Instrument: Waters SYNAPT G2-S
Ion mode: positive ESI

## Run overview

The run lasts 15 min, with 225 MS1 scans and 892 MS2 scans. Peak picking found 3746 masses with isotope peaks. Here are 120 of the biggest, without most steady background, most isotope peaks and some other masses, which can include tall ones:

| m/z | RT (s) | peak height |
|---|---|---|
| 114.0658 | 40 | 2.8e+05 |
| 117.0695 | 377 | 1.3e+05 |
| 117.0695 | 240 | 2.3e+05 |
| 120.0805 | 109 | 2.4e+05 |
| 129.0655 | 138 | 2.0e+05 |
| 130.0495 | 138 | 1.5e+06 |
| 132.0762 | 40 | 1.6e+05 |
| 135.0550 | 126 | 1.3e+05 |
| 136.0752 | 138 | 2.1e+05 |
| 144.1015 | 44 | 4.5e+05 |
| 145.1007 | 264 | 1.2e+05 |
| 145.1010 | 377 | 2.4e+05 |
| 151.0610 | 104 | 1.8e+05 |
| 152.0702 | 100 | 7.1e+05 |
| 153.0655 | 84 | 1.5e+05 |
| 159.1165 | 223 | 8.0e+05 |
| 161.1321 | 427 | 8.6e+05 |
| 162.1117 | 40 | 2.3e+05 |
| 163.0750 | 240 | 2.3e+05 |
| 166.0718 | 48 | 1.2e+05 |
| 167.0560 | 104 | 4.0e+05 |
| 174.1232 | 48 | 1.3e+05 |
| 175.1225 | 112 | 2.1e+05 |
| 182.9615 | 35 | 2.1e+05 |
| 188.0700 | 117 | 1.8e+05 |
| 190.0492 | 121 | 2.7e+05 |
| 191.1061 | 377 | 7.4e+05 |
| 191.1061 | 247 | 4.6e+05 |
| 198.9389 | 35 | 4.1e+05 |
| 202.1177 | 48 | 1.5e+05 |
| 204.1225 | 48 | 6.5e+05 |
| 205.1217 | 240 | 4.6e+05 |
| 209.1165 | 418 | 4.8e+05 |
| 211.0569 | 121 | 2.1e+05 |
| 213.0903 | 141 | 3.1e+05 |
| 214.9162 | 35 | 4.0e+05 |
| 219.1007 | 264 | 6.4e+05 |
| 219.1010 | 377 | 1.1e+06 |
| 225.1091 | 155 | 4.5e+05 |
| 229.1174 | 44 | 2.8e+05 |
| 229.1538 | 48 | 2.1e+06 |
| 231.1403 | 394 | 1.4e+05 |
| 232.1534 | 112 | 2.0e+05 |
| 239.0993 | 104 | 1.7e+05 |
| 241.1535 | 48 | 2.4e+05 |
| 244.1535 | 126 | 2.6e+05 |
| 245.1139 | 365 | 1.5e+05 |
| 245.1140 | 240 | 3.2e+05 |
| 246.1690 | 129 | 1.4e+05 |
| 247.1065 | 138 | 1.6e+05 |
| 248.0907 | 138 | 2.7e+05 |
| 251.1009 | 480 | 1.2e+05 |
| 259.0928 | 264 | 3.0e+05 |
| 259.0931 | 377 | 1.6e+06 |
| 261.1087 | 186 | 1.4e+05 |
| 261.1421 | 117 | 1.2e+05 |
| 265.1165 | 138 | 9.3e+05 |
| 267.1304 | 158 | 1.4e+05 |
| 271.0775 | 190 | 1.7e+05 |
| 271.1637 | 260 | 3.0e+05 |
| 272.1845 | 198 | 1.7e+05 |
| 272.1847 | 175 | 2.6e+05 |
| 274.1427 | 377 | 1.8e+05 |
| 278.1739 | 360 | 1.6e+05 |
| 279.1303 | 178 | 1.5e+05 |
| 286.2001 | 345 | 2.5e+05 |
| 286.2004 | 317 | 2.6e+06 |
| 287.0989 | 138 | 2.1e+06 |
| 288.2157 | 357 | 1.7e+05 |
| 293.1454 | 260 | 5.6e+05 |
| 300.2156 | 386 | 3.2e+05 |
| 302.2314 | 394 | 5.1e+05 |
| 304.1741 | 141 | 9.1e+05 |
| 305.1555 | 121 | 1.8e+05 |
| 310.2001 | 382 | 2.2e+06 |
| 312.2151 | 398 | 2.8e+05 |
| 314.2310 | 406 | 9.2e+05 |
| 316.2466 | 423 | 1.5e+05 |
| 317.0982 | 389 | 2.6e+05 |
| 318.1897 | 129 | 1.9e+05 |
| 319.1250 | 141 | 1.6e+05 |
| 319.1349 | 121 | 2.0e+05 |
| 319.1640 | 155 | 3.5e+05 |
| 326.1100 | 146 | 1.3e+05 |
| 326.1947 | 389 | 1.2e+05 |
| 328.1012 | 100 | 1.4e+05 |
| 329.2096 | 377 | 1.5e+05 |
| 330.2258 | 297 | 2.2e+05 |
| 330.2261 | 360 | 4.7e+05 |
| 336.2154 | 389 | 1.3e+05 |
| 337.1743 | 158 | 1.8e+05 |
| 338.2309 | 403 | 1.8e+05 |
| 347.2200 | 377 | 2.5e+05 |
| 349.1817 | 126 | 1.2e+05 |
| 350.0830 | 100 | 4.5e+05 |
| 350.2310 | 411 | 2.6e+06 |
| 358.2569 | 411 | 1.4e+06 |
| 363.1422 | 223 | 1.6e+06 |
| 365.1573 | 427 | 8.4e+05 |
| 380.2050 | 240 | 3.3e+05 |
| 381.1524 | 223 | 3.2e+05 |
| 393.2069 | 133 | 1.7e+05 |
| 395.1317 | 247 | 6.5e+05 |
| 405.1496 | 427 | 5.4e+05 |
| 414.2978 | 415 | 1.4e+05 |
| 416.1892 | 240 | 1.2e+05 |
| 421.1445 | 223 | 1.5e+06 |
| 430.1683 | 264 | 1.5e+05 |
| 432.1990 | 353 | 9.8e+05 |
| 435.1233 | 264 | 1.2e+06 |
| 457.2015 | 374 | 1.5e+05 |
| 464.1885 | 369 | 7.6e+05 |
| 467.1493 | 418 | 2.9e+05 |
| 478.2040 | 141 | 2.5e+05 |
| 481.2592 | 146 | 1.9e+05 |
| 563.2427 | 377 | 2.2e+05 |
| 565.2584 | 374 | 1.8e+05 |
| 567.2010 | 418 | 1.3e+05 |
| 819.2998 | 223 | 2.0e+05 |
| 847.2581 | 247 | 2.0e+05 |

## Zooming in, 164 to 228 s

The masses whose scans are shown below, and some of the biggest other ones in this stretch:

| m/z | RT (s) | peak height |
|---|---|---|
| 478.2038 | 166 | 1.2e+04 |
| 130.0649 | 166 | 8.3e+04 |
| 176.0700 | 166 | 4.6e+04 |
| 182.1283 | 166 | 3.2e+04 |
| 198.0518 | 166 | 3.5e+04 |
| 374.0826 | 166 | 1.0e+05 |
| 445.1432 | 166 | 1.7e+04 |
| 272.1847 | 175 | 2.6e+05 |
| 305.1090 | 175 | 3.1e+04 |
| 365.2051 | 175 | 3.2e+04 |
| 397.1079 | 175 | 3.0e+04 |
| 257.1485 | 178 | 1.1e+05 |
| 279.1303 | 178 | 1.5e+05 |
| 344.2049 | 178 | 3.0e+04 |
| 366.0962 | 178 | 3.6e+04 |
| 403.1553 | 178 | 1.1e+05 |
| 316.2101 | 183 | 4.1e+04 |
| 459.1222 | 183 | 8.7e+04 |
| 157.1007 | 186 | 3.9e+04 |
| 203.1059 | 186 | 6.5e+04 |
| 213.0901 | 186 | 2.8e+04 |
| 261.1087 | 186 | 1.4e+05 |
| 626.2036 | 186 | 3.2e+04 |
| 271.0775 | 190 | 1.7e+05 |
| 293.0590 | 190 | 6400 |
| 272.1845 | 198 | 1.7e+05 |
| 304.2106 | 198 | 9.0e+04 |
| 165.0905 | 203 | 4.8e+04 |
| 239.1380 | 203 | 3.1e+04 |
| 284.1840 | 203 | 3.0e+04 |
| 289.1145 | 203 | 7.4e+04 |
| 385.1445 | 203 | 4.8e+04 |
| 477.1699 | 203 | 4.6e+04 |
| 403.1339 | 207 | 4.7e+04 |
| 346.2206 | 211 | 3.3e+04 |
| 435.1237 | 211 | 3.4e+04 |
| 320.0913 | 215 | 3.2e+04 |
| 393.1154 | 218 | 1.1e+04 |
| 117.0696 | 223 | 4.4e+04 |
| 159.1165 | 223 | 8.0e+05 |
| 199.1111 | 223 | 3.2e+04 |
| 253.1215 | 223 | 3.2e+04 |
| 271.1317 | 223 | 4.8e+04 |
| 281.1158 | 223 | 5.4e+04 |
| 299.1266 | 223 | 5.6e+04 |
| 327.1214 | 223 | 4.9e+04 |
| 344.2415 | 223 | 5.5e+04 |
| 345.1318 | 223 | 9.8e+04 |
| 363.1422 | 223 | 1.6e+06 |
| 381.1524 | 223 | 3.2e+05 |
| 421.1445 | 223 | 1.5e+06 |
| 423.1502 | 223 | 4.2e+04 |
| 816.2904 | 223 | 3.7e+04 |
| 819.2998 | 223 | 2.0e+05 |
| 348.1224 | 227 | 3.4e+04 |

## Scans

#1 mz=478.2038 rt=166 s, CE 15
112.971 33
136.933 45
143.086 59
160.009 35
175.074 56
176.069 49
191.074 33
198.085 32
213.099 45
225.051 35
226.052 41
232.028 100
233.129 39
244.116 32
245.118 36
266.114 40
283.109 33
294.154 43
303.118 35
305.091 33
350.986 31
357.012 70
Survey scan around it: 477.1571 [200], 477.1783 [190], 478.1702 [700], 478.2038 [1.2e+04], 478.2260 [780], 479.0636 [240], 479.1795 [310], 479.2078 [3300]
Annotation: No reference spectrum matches. No confident formula. Low-mass fragments fit 143.086 C11H11+.

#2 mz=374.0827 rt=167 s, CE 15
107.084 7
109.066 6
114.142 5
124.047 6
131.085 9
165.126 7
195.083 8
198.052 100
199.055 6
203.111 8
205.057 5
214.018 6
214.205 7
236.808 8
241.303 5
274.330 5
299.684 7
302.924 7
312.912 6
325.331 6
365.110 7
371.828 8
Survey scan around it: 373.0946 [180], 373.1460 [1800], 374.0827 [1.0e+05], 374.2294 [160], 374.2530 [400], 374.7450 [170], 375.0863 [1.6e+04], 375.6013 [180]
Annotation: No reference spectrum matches. Formula candidates: C13H16N3O10+ 0.27. Losses from the precursor: C6H8O6 to 198.052. Low-mass fragments fit 109.066 C7H9O+.

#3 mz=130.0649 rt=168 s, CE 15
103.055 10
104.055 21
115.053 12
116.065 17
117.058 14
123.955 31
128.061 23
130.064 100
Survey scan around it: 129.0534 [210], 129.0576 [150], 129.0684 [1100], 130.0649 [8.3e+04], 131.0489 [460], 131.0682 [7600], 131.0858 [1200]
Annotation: Tentative composition C9H8N+. A better scan would help confirm this.

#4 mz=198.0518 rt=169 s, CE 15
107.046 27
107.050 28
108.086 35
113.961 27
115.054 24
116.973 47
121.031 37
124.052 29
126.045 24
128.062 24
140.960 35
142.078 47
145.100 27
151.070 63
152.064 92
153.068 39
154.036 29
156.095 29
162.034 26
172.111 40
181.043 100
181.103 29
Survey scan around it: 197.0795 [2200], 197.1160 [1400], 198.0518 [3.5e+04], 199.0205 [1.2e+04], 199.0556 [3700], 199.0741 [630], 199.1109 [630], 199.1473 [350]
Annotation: Tentative composition C10H9NNaO2+. Another ion of the same compound would help confirm this. Some main peaks are unassigned, so the spectrum may be mixed.

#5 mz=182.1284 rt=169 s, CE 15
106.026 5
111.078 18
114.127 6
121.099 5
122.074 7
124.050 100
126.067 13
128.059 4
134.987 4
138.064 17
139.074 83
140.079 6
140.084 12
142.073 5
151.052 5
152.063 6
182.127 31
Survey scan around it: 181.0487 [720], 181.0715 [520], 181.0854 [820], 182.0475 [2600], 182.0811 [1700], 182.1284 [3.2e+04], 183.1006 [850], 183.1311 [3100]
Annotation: Tentative composition C9H16N3O+. This spectrum alone may not be enough to confirm it.

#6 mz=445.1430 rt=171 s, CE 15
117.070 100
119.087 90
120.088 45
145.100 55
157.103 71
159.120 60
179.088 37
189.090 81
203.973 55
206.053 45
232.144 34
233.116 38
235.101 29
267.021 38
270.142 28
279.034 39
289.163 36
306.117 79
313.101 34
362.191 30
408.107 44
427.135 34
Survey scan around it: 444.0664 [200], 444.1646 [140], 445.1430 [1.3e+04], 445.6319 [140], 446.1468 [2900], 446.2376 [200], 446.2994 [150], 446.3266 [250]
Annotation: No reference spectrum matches. No confident formula. Losses from the precursor: H2O to 427.135, C5H8O4 to 313.101. Low-mass fragments fit 117.070 C9H9+.

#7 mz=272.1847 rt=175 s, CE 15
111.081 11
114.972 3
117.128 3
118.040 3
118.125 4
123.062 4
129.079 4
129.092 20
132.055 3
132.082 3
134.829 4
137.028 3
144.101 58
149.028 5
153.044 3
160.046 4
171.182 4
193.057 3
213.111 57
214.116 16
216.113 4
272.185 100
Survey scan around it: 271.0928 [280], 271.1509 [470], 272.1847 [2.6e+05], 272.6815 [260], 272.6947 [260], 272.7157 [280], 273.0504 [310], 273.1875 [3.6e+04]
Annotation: Fragments: 213.111 C11H17O4+, 144.101 C7H14NO2+, 129.092 C7H13O2+, 111.081 C7H11O+. Tentative composition C14H26NO4+. Class: Fatty Acyls.

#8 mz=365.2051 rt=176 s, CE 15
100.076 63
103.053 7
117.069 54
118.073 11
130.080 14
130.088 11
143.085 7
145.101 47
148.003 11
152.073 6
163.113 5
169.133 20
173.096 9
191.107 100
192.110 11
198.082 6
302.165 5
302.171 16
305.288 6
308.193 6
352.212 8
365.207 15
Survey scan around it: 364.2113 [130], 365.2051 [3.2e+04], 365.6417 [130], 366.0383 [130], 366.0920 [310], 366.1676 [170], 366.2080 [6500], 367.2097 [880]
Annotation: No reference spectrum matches. No confident formula. Low-mass fragments fit 163.113 C11H15O+, 145.101 C11H13+.

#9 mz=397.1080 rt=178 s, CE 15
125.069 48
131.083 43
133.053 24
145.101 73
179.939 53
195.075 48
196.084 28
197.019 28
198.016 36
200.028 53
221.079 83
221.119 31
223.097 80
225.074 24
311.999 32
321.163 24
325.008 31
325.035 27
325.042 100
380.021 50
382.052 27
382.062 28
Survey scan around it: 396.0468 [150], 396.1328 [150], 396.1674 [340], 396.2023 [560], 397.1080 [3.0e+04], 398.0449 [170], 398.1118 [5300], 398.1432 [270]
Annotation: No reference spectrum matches. No confident formula. Losses from the precursor: C6H8O6 to 221.079. Low-mass fragments fit 145.101 C11H13+.

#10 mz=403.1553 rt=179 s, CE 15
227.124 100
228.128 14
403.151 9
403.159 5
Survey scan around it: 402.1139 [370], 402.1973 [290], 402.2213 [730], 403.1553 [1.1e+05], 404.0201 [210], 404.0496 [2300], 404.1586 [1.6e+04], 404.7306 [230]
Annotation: Ion C16H28NaO10+, likely [M+Na]+ of C16H28O10; structure open. A better scan would help confirm this.

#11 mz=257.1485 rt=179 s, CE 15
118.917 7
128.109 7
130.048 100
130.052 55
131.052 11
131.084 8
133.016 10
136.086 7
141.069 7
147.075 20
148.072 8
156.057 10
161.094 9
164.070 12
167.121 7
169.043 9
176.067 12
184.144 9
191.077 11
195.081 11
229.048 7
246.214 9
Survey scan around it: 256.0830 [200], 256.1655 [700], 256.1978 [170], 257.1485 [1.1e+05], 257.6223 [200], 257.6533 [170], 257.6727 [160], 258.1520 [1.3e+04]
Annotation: Tentative composition C12H21N2O4+. A better scan would help confirm this. Some main peaks are unassigned, so the spectrum may be mixed.

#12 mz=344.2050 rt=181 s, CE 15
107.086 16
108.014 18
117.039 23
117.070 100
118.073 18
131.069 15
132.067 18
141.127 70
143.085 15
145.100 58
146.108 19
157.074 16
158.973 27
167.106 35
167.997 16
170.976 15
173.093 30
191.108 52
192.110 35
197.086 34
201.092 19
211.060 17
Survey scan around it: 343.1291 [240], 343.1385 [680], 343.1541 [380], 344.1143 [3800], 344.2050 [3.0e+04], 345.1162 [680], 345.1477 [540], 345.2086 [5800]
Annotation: Tentative composition C17H30NO6+. A better scan would help confirm this.

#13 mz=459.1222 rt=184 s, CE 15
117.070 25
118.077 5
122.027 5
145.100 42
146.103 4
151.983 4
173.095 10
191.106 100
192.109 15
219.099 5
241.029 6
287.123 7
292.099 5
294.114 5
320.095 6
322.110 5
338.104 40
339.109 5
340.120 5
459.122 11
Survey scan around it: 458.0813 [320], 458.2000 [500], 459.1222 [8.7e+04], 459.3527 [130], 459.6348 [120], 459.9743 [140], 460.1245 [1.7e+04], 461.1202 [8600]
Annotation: Ion C19H27N2O7S2+, likely [M+H]+ of C19H26N2O7S2; structure open.
Chance of each structure for C19H26N2O7S2 [M+H]+: CC(Cc1ccc(C(C)C(=O)NC(CSSCC(N)C(=O)O)C(=O)O)cc1)C(=O)O (in silico): 17% | other: 83%

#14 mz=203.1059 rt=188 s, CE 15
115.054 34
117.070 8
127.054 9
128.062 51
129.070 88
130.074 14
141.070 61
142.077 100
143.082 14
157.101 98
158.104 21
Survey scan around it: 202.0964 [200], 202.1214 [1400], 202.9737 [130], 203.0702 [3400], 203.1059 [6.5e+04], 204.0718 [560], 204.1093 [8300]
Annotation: Assigned ions: 157.101 C12H13+, 141.070 C11H9+, 129.070 C10H9+. Composition C13H15O2+; not identified further.

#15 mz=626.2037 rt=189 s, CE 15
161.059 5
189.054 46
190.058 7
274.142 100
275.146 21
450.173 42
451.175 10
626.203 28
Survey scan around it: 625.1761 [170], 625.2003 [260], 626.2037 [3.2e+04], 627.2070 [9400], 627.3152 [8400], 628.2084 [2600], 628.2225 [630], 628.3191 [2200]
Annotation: Fragment formulas: 274.142 C16H20NO3+, 189.054 C11H9O3+. Ion C28H36NO15+, likely [M+H]+ of C28H35NO15; structure open.

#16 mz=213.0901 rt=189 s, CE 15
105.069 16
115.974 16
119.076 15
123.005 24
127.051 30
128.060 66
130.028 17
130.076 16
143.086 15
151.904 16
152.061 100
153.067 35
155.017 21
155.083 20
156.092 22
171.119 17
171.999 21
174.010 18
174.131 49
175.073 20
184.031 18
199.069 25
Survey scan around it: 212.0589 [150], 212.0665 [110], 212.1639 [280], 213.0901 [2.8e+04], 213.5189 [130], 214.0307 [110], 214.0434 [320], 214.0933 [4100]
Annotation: Tentative composition C14H13O2+. Some main peaks are unassigned, so the spectrum may be mixed.

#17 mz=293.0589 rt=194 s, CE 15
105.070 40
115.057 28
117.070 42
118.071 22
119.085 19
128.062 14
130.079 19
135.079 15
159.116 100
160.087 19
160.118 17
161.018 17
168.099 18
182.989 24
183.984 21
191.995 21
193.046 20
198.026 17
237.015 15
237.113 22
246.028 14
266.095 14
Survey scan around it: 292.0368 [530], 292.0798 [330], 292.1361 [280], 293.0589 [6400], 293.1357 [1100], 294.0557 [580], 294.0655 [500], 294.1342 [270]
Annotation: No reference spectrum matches. No confident formula. Losses from the precursor: C5H8O4 to 161.018. Low-mass fragments fit 117.070 C9H9+, 105.070 C8H9+.

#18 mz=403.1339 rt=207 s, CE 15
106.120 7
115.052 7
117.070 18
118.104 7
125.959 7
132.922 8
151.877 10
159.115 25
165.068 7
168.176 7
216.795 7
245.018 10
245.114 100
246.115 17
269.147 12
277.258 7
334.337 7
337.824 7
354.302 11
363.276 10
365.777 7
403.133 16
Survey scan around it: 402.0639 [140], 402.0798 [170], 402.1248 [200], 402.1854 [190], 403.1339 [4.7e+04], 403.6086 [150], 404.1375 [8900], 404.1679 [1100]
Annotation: Tentative composition C19H24NaO8+. A better scan would help confirm this.

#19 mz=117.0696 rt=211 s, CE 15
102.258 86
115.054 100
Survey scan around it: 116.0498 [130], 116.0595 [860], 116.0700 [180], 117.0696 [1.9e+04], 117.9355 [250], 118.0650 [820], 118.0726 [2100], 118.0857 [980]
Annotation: Tentative composition C9H9+. May be an in-source fragment.

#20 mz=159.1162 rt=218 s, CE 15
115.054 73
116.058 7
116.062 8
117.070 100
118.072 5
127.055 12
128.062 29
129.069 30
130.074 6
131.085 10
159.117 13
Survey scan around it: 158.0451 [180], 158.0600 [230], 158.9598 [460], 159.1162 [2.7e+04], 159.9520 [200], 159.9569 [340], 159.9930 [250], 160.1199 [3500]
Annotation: Peaks explained: 131.085 C10H11+, 129.069 C10H9+, 117.070 C9H9+, 115.054 C9H7+. Composition C12H15+; not identified further.

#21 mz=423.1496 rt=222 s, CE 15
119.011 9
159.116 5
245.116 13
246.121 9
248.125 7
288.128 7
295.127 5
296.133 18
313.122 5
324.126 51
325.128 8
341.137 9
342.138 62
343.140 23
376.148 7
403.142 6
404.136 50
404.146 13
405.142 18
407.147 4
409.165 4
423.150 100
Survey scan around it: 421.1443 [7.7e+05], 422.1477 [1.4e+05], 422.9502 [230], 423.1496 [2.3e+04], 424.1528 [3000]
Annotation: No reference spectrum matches. Formula candidates: C21H22F3N2O4+ 0.09.

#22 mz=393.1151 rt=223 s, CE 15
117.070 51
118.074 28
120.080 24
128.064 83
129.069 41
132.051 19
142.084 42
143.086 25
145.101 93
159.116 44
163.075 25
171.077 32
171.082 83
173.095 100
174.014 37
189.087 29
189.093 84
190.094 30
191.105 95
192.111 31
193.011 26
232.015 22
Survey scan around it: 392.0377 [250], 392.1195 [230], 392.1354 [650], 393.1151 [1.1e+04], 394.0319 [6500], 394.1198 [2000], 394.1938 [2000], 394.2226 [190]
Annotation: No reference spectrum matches. No confident formula. Low-mass fragments fit 143.086 C11H11+.

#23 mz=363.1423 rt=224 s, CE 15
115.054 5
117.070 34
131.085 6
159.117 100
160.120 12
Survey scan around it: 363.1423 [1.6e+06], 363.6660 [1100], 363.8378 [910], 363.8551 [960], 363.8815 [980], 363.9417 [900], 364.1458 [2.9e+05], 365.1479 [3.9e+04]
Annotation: Composition C19H23O7+; not identified further. A better scan would help confirm this.

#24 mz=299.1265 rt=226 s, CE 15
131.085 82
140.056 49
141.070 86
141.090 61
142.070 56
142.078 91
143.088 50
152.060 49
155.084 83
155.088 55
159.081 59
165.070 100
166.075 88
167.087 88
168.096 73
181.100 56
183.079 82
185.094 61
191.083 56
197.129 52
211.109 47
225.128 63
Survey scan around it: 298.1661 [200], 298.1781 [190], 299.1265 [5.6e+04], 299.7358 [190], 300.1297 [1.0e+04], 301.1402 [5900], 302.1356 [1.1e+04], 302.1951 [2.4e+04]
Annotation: Tentative composition C18H19O4+. A better scan would help confirm this. Some main peaks are unassigned, so the spectrum may be mixed.

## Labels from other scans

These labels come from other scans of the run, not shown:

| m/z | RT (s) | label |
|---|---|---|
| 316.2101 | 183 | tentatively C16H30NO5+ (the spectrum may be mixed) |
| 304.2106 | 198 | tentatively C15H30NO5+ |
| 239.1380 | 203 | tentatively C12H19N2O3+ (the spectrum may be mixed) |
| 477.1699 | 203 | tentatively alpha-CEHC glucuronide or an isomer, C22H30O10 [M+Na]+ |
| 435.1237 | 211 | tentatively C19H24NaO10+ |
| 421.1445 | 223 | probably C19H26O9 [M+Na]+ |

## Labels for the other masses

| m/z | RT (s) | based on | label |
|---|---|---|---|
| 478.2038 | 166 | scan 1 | no label |
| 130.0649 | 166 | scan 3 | tentatively C9H8N+ |
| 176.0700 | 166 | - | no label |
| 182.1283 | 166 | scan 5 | tentatively C9H16N3O+ |
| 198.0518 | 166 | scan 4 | tentatively C10H9NNaO2+ (the spectrum may be mixed) |
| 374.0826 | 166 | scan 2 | no label |
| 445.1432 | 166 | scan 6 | no label |
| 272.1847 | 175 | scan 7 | tentatively C14H26NO4+ |
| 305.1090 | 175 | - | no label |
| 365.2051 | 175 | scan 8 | no label |
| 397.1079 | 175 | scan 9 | no label |
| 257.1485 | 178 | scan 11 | tentatively C12H21N2O4+ (the spectrum may be mixed) |
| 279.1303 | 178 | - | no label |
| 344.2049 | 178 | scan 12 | tentatively C17H30NO6+ |
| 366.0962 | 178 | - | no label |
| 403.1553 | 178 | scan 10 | probably C16H28O10 [M+Na]+ |
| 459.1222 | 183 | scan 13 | probably C19H26N2O7S2 [M+H]+ |
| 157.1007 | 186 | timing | probably an in-source fragment of the molecule that gives 203.1059 (C13H15O2+) |
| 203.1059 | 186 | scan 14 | C13H15O2+ |
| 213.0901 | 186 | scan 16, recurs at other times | tentatively C14H13O2+ (the spectrum may be mixed) (perhaps background, or a peak's tail) |
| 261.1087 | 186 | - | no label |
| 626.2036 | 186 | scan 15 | probably C28H35NO15 [M+H]+ |
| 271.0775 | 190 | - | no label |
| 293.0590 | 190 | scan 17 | no label |
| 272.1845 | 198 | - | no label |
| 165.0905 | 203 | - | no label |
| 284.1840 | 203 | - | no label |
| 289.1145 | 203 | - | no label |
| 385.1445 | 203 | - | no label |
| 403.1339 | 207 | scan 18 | tentatively C19H24NaO8+ |
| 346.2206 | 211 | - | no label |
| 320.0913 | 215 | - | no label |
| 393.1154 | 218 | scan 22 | no label |
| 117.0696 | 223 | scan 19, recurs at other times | tentatively C9H9+ (perhaps background, or a peak's tail) |
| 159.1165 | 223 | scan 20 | C12H15+ |
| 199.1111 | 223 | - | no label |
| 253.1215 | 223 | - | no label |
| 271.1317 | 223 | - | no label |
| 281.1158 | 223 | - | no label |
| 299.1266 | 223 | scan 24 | tentatively C18H19O4+ (the spectrum may be mixed) |
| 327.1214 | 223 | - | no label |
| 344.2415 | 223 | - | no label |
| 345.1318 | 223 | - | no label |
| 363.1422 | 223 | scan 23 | probably C19H23O7+ |
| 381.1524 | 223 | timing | probably [M+H-H2O]+ of the molecule that gives 421.1445 (C19H26O9) |
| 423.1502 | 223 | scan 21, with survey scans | probably an isotope peak of 421.1445 |
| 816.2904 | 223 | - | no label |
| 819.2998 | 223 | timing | probably [2M+Na]+ of the molecule that gives 421.1445 (C19H26O9) |
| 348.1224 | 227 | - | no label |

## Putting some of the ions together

- At 223 s, 3 masses probably come from one molecule, C19H26O9: 421.1445 [M+Na]+, 381.1524 [M+H-H2O]+ and 819.2998 [2M+Na]+.